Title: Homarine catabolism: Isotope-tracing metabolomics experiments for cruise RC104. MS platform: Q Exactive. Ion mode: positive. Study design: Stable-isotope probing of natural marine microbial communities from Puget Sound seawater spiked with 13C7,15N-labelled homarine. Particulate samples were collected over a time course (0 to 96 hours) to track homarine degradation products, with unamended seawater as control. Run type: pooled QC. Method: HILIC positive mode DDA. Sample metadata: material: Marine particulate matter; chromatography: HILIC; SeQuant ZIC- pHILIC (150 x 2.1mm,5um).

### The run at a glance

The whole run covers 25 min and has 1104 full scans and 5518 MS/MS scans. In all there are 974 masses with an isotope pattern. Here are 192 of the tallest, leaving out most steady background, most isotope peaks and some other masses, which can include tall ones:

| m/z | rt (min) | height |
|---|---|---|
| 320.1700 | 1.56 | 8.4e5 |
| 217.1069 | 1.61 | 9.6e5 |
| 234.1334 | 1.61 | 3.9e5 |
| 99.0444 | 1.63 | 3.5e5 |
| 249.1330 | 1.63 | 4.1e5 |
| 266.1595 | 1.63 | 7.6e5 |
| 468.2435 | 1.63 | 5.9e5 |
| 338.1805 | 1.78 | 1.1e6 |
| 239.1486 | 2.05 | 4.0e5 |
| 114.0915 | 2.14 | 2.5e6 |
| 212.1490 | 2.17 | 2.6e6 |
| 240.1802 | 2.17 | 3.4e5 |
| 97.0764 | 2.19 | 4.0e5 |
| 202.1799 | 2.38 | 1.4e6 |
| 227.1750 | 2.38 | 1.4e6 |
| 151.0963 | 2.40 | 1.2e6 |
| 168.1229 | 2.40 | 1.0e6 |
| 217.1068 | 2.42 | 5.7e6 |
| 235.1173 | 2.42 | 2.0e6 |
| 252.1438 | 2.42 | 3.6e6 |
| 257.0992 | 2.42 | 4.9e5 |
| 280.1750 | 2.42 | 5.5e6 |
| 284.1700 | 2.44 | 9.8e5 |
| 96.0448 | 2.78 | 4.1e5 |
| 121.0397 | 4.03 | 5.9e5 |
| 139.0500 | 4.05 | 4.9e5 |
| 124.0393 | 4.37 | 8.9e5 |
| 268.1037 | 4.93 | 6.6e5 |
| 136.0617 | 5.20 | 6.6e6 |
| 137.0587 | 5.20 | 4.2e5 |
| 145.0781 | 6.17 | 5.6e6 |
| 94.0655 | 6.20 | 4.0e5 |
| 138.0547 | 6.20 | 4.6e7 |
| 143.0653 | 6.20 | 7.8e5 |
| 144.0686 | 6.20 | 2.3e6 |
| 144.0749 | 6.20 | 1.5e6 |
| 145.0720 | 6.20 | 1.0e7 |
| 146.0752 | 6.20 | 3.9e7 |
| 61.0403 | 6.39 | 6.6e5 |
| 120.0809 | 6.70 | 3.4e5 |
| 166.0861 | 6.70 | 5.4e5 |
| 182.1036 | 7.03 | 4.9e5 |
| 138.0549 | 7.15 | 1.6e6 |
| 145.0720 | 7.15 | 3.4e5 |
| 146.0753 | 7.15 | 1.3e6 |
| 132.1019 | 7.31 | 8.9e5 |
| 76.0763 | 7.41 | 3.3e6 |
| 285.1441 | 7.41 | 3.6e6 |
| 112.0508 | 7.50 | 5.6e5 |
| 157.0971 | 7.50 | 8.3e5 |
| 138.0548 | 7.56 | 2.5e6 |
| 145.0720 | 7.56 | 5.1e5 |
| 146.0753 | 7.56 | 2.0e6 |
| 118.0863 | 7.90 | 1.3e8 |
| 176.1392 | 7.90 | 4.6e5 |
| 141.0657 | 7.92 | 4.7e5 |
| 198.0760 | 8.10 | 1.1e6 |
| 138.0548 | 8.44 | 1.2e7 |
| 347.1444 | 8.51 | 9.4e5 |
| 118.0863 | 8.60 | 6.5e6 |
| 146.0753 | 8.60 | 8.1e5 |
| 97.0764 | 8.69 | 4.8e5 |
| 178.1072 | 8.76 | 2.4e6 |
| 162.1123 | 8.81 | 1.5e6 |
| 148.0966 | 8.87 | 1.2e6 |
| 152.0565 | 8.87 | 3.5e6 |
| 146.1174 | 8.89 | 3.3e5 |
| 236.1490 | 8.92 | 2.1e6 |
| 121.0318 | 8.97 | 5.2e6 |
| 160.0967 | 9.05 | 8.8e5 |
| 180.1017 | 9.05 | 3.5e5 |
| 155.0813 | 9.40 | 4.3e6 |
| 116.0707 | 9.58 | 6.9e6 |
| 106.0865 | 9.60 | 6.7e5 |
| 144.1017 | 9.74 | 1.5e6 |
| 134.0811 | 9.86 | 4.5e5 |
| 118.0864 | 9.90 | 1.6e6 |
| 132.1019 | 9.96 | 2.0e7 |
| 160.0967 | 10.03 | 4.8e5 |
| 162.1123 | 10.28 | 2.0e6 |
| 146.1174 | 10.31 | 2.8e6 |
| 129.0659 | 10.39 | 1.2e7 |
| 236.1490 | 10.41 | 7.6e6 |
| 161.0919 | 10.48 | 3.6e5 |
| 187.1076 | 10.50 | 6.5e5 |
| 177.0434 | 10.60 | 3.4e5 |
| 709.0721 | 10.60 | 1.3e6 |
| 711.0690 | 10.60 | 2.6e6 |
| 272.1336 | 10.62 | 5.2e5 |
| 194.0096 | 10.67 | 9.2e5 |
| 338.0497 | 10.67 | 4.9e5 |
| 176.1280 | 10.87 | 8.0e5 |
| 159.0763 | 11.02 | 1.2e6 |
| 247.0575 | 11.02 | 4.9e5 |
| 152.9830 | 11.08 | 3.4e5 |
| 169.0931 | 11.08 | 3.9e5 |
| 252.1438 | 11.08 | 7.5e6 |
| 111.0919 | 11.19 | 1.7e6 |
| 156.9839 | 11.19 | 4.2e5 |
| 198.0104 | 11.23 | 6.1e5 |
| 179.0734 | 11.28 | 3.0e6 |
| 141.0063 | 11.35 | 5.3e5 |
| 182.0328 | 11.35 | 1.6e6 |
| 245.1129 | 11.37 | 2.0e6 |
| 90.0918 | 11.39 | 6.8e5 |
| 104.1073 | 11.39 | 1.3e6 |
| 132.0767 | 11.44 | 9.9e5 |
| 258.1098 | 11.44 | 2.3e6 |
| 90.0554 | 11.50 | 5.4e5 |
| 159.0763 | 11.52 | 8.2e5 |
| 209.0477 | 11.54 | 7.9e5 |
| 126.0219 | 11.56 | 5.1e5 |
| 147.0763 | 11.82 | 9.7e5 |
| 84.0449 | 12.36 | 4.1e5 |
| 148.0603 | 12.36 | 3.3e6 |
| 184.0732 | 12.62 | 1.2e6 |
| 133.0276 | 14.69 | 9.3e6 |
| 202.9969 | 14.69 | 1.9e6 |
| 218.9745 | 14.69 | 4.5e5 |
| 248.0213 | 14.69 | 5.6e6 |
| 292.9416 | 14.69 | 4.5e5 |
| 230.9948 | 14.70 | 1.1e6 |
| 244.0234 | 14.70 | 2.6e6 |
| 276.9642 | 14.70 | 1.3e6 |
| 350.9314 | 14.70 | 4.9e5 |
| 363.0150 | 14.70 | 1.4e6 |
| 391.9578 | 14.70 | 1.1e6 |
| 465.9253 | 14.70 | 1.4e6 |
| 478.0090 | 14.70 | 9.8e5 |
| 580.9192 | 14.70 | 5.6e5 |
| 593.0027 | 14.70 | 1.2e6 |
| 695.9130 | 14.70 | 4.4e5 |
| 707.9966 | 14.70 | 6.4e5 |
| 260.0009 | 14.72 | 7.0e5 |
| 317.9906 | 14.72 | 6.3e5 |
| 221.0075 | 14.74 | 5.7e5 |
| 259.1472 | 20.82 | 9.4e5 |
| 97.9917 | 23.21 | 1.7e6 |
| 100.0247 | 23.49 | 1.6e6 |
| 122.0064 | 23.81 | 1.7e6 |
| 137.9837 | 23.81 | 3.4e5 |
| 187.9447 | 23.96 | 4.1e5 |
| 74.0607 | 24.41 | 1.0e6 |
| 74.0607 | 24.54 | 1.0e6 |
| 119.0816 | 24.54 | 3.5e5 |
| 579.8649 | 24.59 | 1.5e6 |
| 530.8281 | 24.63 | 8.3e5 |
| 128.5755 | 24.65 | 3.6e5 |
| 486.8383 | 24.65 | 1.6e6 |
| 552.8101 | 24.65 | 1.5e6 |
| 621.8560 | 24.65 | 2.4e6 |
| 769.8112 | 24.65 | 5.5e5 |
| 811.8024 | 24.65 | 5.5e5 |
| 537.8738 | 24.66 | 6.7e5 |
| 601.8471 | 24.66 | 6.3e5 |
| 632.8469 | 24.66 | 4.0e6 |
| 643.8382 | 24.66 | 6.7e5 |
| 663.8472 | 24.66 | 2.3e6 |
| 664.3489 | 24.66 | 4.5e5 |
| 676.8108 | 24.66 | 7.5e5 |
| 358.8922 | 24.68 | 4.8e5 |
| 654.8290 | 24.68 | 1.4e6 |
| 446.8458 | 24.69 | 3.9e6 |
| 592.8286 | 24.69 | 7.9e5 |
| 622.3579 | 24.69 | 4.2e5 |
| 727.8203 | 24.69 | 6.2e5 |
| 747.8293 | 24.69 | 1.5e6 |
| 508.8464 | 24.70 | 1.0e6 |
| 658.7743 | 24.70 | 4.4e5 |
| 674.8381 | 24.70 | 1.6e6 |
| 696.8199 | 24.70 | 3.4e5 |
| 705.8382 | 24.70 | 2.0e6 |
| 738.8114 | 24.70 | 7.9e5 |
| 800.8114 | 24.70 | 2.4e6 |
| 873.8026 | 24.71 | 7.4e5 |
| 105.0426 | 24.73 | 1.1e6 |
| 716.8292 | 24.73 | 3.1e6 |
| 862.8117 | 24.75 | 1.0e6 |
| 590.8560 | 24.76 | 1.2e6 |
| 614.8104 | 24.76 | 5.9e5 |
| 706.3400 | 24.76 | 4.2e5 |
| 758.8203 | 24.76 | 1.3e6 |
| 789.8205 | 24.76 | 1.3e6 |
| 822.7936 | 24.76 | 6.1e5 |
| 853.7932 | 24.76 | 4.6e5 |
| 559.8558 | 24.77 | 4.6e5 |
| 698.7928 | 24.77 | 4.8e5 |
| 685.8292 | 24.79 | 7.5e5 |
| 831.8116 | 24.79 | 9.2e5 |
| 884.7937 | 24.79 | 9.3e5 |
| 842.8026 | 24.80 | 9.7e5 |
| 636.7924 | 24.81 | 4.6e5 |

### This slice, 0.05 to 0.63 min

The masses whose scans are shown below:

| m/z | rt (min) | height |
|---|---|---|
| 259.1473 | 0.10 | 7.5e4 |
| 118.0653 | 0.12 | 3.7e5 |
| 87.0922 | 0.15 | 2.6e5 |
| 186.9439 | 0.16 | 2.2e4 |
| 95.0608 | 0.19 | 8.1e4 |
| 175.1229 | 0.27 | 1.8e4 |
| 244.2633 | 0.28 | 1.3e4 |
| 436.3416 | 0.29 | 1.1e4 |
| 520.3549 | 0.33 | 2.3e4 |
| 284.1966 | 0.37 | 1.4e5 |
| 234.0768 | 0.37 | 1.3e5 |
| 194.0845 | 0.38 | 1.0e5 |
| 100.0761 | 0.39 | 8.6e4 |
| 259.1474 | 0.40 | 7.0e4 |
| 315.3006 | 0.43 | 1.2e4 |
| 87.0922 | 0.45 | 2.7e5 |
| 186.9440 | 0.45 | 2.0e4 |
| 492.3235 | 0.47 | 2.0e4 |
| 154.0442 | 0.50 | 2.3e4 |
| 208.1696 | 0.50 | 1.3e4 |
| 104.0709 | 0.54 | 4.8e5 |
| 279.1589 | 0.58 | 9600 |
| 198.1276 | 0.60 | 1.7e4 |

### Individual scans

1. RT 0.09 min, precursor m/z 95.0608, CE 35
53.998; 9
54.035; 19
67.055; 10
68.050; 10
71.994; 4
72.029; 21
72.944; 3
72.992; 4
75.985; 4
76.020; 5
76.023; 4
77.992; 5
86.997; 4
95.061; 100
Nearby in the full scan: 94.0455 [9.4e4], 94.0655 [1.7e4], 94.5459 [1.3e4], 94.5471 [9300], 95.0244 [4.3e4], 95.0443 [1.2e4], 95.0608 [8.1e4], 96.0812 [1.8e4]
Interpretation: Losses from the precursor: HCN to 68.050.

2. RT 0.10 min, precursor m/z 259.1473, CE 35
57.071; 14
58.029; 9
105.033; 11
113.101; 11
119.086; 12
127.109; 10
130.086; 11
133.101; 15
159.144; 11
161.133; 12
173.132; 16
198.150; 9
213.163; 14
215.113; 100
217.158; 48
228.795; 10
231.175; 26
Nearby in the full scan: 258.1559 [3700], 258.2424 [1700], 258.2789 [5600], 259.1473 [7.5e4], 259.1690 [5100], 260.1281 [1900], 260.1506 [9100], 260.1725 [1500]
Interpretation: Small ions: 133.101 C10H13+, 130.086 C6H12NO2+, 119.086 C9H11+, 58.029 C2H4NO+.

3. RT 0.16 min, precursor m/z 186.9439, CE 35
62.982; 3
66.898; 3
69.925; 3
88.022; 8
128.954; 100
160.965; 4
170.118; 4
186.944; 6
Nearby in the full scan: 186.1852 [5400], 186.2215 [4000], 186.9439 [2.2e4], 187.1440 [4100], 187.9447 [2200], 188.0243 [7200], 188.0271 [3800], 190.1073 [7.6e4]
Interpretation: Likely inorganic or metal-containing ion. Estimated probability 0.80.

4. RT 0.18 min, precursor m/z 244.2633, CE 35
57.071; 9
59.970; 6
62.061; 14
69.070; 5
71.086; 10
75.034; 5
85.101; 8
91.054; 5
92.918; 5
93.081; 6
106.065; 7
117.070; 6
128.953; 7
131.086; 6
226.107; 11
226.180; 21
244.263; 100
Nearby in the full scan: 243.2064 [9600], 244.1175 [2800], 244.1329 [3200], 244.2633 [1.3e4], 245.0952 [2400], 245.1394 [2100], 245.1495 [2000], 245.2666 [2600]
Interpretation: Likely formula C15H33NO ([M+H]+, ion C15H34NO+).

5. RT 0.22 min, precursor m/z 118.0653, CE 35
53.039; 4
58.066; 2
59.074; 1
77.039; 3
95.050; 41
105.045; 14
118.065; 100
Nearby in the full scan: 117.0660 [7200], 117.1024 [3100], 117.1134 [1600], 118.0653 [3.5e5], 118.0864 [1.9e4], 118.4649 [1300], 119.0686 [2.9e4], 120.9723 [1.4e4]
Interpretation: Best ion formula, uncertain: C8H8N+.

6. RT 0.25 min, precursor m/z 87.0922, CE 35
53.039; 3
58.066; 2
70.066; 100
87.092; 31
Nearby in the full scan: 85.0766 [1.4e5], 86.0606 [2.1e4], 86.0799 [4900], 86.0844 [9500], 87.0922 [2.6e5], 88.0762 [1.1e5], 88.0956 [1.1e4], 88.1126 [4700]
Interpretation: Likely formula C4H10N2 ([M+H]+, ion C4H11N2+). Estimated probability 0.85.
Fragment ions: 70.066: C4H8N+ (NH3 lost) | 87.092: precursor
Ranked candidates for C4H10N2 [M+H]+: 0.11 2-methylprop-1-ene-1,1-diamine, CC(C)=C(N)N | 0.04 1-imino-2-methylpropan-2-amine, CC(C)(N)C=N | 0.04 but-3-ene-1,1-diamine, C=CCC(N)N | 0.04 2-(methylideneamino)propan-2-amine, C=NC(C)(C)N | 0.03 pyrrolidin-3-amine, NC1CCNC1 | 0.74 not listed

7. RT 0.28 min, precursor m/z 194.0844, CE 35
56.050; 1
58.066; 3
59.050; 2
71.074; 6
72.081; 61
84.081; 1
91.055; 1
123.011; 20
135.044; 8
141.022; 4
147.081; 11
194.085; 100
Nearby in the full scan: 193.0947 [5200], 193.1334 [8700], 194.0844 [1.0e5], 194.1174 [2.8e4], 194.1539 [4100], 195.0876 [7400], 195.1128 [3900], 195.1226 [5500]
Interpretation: Best ion formula, uncertain: C7H16NO3S+. Estimated probability 0.77.
Fragment ions: 58.066: C3H8N+ | 72.081: C4H10N+ | 123.011: C3H7O3S+ (C4H9N lost) | 194.085: precursor

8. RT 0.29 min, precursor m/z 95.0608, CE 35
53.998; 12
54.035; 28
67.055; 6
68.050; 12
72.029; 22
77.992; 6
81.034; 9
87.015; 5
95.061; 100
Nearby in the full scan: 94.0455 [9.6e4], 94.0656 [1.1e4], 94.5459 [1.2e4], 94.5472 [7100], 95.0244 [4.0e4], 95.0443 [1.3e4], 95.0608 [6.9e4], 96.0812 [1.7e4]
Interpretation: Losses from the precursor: HCN to 68.050.

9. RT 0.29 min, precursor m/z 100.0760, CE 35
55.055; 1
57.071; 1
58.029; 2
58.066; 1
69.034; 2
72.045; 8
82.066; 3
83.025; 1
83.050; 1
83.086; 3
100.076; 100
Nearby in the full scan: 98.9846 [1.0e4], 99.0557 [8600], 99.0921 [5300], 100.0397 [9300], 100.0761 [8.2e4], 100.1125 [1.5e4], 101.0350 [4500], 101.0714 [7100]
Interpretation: Likely formula C5H9NO ([M+H]+, ion C5H10NO+). Estimated probability 0.88.
Fragment ions: 55.055: C4H7+ (CH3NO lost) | 57.071: C4H9+ (HNCO lost) | 58.029: C2H4NO+ (C3H6 lost) | 58.066: C3H8N+ (C2H2O lost) | 69.034: C4H5O+ (CH5N lost) | 72.045: C3H6NO+ (C2H4 lost) | 82.066: C5H8N+ (H2O lost) | 83.050: C5H7O+ (NH3 lost) | 100.076: precursor
Ranked candidates for C5H9NO [M+H]+: 0.17 Butyl isocyanate, CCCCN=C=O | 0.07 4-ethylazetidin-2-one, CCC1CC(=O)N1 | 0.76 not listed

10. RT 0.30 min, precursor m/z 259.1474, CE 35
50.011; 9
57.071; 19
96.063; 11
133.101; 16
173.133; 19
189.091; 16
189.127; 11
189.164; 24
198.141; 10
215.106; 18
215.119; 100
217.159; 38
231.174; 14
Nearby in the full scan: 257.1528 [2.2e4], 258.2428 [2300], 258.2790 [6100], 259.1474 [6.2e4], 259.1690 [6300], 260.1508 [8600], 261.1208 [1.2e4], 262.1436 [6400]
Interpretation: Small ions: 133.101 C10H13+.

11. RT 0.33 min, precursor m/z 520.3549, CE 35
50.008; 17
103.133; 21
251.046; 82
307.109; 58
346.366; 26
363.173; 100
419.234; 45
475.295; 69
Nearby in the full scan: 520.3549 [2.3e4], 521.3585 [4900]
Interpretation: Best ion formula, uncertain: C30H51NO4P+.

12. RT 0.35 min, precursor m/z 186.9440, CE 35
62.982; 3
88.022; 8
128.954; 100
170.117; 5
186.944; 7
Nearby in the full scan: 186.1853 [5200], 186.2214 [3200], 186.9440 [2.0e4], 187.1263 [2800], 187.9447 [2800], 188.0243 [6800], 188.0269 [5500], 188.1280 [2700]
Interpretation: Likely inorganic or metal-containing ion. Estimated probability 0.80.

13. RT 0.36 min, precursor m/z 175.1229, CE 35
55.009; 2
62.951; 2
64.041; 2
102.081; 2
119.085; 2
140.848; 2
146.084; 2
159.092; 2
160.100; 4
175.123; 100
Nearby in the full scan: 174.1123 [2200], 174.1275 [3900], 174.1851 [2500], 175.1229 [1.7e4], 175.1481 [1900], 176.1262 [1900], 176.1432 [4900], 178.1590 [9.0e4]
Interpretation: Best ion formula, uncertain: C11H15N2+. Estimated probability 0.86.
Fragment ions: 119.085: C9H11+ (C2H4N2 lost) | 146.084: C9H10N2+• | 159.092: C10H11N2+ (CH4 lost) | 160.100: C10H12N2+• | 175.123: precursor
Ranked candidates for C11H14N2 [M+H]+: 0.11 3-ethyl-1-methylindol-2-amine, CCc1c(N)n(C)c2ccccc12 | 0.04 2-ethyl-5,6-dimethyl-1H-benzimidazole, CCc1nc2cc(C)c(C)cc2[nH]1 | 0.85 not listed

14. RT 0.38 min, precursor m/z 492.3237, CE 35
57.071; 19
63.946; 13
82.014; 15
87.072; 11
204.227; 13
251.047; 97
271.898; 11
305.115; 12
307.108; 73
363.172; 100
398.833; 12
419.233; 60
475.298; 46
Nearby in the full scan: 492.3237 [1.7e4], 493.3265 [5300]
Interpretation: [M+NH4]+ of C28H43O4P; best candidate, uncertain: bis(2,4-ditert-butylphenyl) hydrogen phosphate, CC(C)(C)c1ccc(OP(=O)(O)Oc2ccc(C(C)(C)C)cc2C(C)(C)C)c(C(C)(C)C)c1. A better scan would help confirm this. Estimated probability 0.59.
Fragment ions: 57.071: C4H9+ | 251.047: C12H12O4P+ | 363.172: C20H28O4P+ | 475.298: C28H44O4P+ (NH3 lost)
Ranked candidates for C28H43O4P [M+NH4]+: 0.59 bis(2,4-ditert-butylphenyl) hydrogen phosphate, CC(C)(C)c1ccc(OP(=O)(O)Oc2ccc(C(C)(C)C)cc2C(C)(C)C)c(C(C)(C)C)c1 | 0.03 bis(2,6-ditert-butylphenyl) hydrogen phosphate, CC(C)(C)c1cccc(C(C)(C)C)c1OP(=O)(O)Oc1c(C(C)(C)C)cccc1C(C)(C)C | 0.03 CC(C)(C)CC(C)(C)c1ccc(OP(=O)(O)Oc2ccc(C(C)(C)CC(C)(C)C)cc2)cc1 | 0.35 not listed

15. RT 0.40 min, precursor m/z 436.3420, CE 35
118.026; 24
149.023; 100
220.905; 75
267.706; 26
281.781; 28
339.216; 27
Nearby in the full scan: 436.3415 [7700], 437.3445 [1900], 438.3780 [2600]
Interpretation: Best ion formula, uncertain: C26H46NO4+. Some main peaks are unassigned, so the spectrum may be mixed.

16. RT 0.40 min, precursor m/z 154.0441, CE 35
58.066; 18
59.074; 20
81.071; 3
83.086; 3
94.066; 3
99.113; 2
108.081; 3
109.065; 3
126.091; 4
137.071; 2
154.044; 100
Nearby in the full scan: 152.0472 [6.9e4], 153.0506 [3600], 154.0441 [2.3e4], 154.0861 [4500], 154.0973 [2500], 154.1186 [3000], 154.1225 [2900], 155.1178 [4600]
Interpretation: Small ions: 109.065 C7H9O+, 94.066 C6H8N+, 81.071 C6H9+.

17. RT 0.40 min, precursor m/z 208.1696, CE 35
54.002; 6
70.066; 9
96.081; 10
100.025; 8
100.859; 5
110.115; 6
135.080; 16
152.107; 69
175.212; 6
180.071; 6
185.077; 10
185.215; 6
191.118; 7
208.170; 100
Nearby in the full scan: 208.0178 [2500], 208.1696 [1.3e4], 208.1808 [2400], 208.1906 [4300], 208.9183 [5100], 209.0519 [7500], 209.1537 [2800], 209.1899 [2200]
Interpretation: Best ion formula, uncertain: C13H22NO+. The call may need more than this one scan. Estimated probability 0.80.
Fragment ions: 70.066: C4H8N+ | 96.081: C6H10N+ | 135.080: C9H11O+ (C4H11N lost) | 152.107: C9H14NO+ (C4H8 lost) | 208.170: precursor
Ranked candidates for C13H21NO [M+H]+: 0.15 4-[2-(tert-butylamino)ethyl]-2-methylphenol, Cc1cc(CCNC(C)(C)C)ccc1O | 0.04 4-[3-(tert-butylamino)propyl]phenol, CC(C)(C)NCCCc1ccc(O)cc1 | 0.81 not listed

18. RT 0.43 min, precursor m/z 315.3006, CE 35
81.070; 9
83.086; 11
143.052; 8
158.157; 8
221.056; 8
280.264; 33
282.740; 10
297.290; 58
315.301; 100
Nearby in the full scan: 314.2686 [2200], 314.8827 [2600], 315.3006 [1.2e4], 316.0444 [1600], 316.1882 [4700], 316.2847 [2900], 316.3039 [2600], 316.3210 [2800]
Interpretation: Composition C18H39N2O2+; not identified further.

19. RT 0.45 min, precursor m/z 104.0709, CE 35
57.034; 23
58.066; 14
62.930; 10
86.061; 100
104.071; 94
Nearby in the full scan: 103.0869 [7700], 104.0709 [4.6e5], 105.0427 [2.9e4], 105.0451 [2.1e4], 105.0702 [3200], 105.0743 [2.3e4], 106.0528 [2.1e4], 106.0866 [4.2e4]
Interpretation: Likely 3-aminoisobutanoic acid, CC(CN)C(=O)O (C4H9NO2, [M+H]+). Estimated probability 0.80.
Fragment ions: 57.034: C3H5O+ (CH5NO lost) | 58.066: C3H8N+ (CH2O2 lost) | 86.061: C4H8NO+ (H2O lost) | 104.071: precursor
Ranked candidates for C4H9NO2 [M+H]+: 0.80 3-aminoisobutanoic acid, CC(CN)C(=O)O | 0.20 not listed

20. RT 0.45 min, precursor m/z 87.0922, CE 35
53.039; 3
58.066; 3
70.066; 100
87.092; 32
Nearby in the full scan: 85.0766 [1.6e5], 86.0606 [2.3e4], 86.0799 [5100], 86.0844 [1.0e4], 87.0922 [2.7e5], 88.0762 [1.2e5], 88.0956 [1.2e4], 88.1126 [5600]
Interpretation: Likely formula C4H10N2 ([M+H]+, ion C4H11N2+). Estimated probability 0.85.
Fragment ions: 70.066: C4H8N+ (NH3 lost) | 87.092: precursor
Ranked candidates for C4H10N2 [M+H]+: 0.11 2-methylprop-1-ene-1,1-diamine, CC(C)=C(N)N | 0.04 1-imino-2-methylpropan-2-amine, CC(C)(N)C=N | 0.04 but-3-ene-1,1-diamine, C=CCC(N)N | 0.04 2-(methylideneamino)propan-2-amine, C=NC(C)(C)N | 0.03 pyrrolidin-3-amine, NC1CCNC1 | 0.74 not listed

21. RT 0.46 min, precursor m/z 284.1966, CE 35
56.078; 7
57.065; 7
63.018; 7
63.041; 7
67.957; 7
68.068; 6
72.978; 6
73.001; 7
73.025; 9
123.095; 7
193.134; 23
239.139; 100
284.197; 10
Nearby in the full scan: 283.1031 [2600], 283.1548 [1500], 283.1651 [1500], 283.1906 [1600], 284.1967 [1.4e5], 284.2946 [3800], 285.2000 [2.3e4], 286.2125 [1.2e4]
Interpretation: Composition C14H26N3O3+; not identified further. A better scan would help confirm this. Estimated probability 0.91.
Fragment ions: 193.134: C11H17N2O+ (C3H9NO2 lost) | 239.139: C12H19N2O3+ (C2H7N lost) | 284.197: precursor

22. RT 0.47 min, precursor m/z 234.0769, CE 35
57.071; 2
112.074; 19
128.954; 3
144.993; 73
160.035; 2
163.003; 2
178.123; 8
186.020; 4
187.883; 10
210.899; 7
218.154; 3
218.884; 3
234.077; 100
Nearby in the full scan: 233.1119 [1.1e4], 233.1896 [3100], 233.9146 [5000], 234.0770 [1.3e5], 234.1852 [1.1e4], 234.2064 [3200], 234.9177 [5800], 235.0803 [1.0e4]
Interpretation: [M+Na]+ of C7H17NO4S; best candidate, uncertain: C[N+](C)(CCO)CCCS(=O)(=O)[O-]. Estimated probability 0.54.
Fragment ions: 112.074: C4H11NNaO+ | 144.993: C3H6NaO3S+ (C4H11NO lost) | 234.077: precursor
Ranked candidates for C7H17NO4S [M+Na]+: 0.54 C[N+](C)(CCO)CCCS(=O)(=O)[O-] | 0.46 not listed

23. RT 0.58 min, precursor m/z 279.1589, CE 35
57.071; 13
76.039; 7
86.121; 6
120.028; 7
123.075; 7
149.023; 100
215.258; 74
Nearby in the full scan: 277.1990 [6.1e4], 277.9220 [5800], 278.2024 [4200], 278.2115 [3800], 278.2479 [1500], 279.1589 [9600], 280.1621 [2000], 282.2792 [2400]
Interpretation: [M+H]+ of C16H22O4; a weak lead is Dibutyl phthalate, CCCCOC(=O)c1ccccc1C(=O)OCCCC or something close to it. Estimated probability 0.53.
Fragment ions: 57.071: C4H9+ | 149.023: C8H5O3+

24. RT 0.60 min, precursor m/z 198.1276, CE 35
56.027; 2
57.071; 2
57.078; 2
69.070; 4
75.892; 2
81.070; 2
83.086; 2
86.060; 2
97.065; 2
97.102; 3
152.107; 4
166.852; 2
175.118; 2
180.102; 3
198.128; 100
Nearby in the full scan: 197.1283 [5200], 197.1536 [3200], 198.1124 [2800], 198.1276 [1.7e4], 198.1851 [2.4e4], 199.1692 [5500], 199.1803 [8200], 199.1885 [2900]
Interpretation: Best ion formula, uncertain: C14H16N+. A better scan would help confirm this. The spectrum may be mixed.

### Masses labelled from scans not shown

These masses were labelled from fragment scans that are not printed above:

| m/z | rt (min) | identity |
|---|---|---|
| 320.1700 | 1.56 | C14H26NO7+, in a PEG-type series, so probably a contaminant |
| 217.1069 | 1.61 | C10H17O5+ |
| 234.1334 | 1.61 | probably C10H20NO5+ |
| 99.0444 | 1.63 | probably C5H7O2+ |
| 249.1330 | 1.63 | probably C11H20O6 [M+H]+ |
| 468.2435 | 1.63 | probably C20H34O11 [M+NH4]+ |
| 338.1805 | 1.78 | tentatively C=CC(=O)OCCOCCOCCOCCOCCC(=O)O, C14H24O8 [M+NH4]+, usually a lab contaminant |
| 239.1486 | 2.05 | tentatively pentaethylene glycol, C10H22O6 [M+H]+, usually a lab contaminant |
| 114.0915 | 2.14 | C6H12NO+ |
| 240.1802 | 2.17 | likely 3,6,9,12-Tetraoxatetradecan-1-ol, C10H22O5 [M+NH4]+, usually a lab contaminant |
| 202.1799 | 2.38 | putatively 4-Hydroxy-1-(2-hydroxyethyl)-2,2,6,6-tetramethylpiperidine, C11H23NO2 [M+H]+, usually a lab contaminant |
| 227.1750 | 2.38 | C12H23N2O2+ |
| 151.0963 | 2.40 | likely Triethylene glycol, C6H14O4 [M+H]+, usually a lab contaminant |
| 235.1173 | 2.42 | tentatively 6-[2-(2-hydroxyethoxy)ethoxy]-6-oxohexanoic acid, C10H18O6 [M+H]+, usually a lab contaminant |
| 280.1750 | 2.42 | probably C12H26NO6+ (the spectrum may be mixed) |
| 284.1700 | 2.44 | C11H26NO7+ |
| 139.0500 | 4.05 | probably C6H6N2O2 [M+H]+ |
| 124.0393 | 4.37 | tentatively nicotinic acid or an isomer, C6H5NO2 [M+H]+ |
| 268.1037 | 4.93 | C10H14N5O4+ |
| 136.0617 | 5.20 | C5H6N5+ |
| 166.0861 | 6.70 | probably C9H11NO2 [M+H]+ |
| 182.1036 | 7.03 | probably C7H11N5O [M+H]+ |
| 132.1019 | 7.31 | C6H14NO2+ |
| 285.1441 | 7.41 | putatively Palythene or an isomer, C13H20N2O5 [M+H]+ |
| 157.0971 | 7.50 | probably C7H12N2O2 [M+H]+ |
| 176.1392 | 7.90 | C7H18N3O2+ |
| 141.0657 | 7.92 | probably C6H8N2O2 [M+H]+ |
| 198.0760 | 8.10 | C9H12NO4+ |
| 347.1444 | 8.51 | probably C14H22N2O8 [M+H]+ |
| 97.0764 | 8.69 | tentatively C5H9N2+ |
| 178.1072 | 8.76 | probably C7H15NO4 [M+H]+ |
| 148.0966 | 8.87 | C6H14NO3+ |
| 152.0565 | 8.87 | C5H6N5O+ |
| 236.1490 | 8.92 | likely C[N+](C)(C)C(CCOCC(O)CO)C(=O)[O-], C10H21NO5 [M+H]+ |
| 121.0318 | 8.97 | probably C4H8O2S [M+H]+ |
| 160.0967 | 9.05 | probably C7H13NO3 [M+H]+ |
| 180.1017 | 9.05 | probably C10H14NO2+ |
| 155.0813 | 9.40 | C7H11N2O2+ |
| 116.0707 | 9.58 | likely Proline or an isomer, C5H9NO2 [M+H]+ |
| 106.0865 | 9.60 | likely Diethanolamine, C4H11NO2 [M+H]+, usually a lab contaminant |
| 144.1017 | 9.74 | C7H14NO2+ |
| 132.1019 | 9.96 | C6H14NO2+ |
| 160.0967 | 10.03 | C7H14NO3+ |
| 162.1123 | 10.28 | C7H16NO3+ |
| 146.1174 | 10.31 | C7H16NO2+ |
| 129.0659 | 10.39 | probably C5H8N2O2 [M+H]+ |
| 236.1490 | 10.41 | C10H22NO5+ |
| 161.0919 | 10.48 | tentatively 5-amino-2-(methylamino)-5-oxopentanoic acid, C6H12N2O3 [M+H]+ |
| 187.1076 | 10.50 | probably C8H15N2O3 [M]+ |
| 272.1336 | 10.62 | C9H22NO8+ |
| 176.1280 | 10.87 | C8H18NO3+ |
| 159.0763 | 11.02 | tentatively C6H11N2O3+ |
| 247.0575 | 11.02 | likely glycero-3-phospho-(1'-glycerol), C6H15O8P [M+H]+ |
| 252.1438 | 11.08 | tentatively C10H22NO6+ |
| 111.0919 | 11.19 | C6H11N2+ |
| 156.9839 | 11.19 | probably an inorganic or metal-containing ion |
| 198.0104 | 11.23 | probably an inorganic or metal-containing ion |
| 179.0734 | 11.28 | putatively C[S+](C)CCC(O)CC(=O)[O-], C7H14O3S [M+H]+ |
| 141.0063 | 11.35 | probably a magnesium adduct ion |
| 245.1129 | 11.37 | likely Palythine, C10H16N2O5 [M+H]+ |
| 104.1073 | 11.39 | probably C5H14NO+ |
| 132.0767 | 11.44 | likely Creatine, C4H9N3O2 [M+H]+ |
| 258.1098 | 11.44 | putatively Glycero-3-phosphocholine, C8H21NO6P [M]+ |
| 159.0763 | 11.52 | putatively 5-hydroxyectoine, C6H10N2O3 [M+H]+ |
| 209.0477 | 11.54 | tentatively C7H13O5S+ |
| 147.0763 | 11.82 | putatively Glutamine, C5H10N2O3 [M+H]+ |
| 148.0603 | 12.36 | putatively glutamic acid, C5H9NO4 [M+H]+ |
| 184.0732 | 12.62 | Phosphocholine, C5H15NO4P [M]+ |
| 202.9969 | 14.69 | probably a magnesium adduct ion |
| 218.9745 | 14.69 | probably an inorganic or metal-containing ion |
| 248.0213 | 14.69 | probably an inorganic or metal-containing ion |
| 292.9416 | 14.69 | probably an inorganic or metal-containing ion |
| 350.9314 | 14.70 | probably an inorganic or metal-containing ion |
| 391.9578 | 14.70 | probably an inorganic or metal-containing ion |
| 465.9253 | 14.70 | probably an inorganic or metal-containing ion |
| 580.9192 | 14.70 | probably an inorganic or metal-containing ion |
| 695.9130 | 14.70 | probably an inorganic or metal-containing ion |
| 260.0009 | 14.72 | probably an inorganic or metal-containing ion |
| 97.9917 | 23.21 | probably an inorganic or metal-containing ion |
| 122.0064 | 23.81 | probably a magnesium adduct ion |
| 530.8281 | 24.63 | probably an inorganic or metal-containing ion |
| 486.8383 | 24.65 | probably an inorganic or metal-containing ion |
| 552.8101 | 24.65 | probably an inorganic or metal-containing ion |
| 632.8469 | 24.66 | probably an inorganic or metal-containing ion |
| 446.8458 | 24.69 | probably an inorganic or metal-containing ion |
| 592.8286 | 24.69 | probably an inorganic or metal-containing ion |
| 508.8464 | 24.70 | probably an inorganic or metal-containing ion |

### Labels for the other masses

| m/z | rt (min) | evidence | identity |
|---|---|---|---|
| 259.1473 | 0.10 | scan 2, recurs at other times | unknown (perhaps background, or a peak's tail) |
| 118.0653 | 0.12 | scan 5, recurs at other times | tentatively C8H8N+ (perhaps background, or a peak's tail) |
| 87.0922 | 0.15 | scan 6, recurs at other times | probably C4H10N2 [M+H]+ (perhaps background, or a peak's tail) |
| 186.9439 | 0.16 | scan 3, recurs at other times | probably an inorganic or metal-containing ion (perhaps background, or a peak's tail) |
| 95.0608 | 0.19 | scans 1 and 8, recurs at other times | unknown (perhaps background, or a peak's tail) |
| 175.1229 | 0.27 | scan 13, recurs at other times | tentatively C11H15N2+ (perhaps background, or a peak's tail) |
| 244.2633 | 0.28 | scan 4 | probably C15H33NO [M+H]+ |
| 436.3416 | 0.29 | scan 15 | tentatively C26H46NO4+ (the spectrum may be mixed) |
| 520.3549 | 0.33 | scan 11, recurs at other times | tentatively C30H51NO4P+ (perhaps background, or a peak's tail) |
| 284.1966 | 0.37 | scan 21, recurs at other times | probably C14H26N3O3+ (perhaps background, or a peak's tail) |
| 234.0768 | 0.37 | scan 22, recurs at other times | tentatively C[N+](C)(CCO)CCCS(=O)(=O)[O-], C7H17NO4S [M+Na]+, usually a lab contaminant (perhaps background, or a peak's tail) |
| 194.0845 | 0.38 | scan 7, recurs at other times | tentatively C7H16NO3S+ (perhaps background, or a peak's tail) |
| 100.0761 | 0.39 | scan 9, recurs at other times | probably C5H9NO [M+H]+ (perhaps background, or a peak's tail) |
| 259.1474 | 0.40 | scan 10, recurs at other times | unknown (perhaps background, or a peak's tail) |
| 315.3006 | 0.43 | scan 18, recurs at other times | probably C18H39N2O2+ (perhaps background, or a peak's tail) |
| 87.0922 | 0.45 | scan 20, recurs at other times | probably C4H10N2 [M+H]+ (perhaps background, or a peak's tail) |
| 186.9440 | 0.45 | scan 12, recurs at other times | probably an inorganic or metal-containing ion (perhaps background, or a peak's tail) |
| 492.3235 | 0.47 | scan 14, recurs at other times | tentatively bis(2,4-ditert-butylphenyl) hydrogen phosphate, C28H43O4P [M+NH4]+, usually a lab contaminant (perhaps background, or a peak's tail) |
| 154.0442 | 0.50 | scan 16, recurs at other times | unknown (perhaps background, or a peak's tail) |
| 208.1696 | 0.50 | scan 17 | tentatively C13H22NO+ |
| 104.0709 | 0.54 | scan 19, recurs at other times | likely 3-aminoisobutanoic acid, C4H9NO2 [M+H]+ (perhaps background, or a peak's tail) |
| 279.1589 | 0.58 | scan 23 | tentatively Dibutyl phthalate or an isomer, C16H22O4 [M+H]+, usually a lab contaminant |
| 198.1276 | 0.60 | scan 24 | tentatively C14H16N+ (the spectrum may be mixed) |
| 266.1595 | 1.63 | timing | probably [M+NH4]+ of the molecule that gives 249.1330 (C11H20O6) |
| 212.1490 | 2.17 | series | likely an ethoxylated polymer, one of a series with steps of C2H4O |
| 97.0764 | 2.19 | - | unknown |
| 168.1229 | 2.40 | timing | probably [M+NH4]+ of the molecule that gives 151.0963 (likely Triethylene glycol), usually a lab contaminant |
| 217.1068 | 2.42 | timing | probably [M+H-H2O]+ of the molecule that gives 235.1173 (C10H18O6), usually a lab contaminant |
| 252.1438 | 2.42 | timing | probably [M+NH4]+ of the molecule that gives 235.1173 (C10H18O6), usually a lab contaminant |
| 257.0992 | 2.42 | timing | probably [M+Na]+ of the molecule that gives 235.1173 (C10H18O6), usually a lab contaminant |
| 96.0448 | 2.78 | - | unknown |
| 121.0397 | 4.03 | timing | probably [M+H-H2O]+ of the molecule that gives 139.0500 (C6H6N2O2) |
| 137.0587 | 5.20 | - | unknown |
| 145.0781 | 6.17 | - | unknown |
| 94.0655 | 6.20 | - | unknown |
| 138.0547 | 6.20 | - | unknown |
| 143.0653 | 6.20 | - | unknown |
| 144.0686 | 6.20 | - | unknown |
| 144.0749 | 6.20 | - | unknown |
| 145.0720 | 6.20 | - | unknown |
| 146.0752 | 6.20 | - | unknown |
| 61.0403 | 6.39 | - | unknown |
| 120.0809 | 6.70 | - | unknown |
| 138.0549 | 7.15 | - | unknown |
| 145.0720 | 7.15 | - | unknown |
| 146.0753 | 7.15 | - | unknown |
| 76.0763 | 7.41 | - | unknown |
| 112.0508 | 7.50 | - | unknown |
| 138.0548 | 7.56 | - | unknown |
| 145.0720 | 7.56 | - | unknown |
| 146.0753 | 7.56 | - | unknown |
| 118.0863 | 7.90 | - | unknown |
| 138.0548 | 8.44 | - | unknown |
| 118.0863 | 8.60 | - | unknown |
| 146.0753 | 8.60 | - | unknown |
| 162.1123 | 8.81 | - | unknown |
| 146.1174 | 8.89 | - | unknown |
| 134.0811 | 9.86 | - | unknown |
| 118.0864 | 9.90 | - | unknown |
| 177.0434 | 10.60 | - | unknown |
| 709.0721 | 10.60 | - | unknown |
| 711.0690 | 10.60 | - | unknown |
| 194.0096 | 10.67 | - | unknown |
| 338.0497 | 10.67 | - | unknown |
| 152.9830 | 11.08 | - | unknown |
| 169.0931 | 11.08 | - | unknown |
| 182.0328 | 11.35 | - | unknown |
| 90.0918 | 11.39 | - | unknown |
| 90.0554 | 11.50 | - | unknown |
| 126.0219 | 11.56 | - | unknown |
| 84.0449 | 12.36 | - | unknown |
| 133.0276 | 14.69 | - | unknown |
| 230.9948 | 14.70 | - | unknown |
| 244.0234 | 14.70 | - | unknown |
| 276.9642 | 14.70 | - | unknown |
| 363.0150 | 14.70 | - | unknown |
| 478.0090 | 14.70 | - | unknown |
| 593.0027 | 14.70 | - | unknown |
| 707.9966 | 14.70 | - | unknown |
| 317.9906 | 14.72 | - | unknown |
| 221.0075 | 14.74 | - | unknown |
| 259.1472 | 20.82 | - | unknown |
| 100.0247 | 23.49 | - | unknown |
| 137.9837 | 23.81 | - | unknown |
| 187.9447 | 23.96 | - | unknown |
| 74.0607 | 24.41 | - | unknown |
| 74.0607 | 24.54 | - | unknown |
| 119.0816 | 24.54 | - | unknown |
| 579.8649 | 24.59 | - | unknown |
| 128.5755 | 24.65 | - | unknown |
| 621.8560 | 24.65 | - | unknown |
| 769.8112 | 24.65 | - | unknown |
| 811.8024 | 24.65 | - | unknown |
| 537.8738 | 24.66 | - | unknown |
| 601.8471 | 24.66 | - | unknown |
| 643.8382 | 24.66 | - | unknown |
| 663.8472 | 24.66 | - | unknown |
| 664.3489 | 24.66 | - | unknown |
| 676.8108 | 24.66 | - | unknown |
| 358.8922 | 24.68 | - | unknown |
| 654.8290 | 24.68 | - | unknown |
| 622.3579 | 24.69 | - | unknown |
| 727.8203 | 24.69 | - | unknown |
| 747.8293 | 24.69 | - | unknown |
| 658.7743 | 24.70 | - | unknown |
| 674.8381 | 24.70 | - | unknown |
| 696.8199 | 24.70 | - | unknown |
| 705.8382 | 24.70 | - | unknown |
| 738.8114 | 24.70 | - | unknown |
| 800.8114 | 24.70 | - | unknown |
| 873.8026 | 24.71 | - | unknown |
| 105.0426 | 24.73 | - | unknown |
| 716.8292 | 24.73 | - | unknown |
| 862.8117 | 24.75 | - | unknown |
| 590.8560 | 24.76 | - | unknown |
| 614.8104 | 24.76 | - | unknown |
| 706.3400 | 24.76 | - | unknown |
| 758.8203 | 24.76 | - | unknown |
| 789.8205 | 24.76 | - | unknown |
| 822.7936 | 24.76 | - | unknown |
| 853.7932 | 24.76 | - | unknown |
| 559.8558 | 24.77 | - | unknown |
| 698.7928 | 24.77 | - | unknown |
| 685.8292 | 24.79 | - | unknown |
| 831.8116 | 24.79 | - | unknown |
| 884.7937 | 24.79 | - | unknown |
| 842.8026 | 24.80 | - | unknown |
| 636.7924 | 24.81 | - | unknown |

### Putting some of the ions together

- At 1.63 min, 2 masses probably come from one molecule, C11H20O6: 249.1330 [M+H]+ and 266.1595 [M+NH4]+.
- At 2.40 min, 2 masses probably come from one molecule, likely Triethylene glycol (C6H14O4), usually a lab contaminant: 151.0963 [M+H]+ and 168.1229 [M+NH4]+.
- At 2.42 min, 4 masses probably come from one molecule, tentatively 6-[2-(2-hydroxyethoxy)ethoxy]-6-oxohexanoic acid (C10H18O6), usually a lab contaminant: 235.1173 [M+H]+, 257.0992 [M+Na]+, 252.1438 [M+NH4]+ and 217.1068 [M+H-H2O]+.
- At 4.05 min, 2 masses probably come from one molecule, C6H6N2O2: 139.0500 [M+H]+ and 121.0397 [M+H-H2O]+.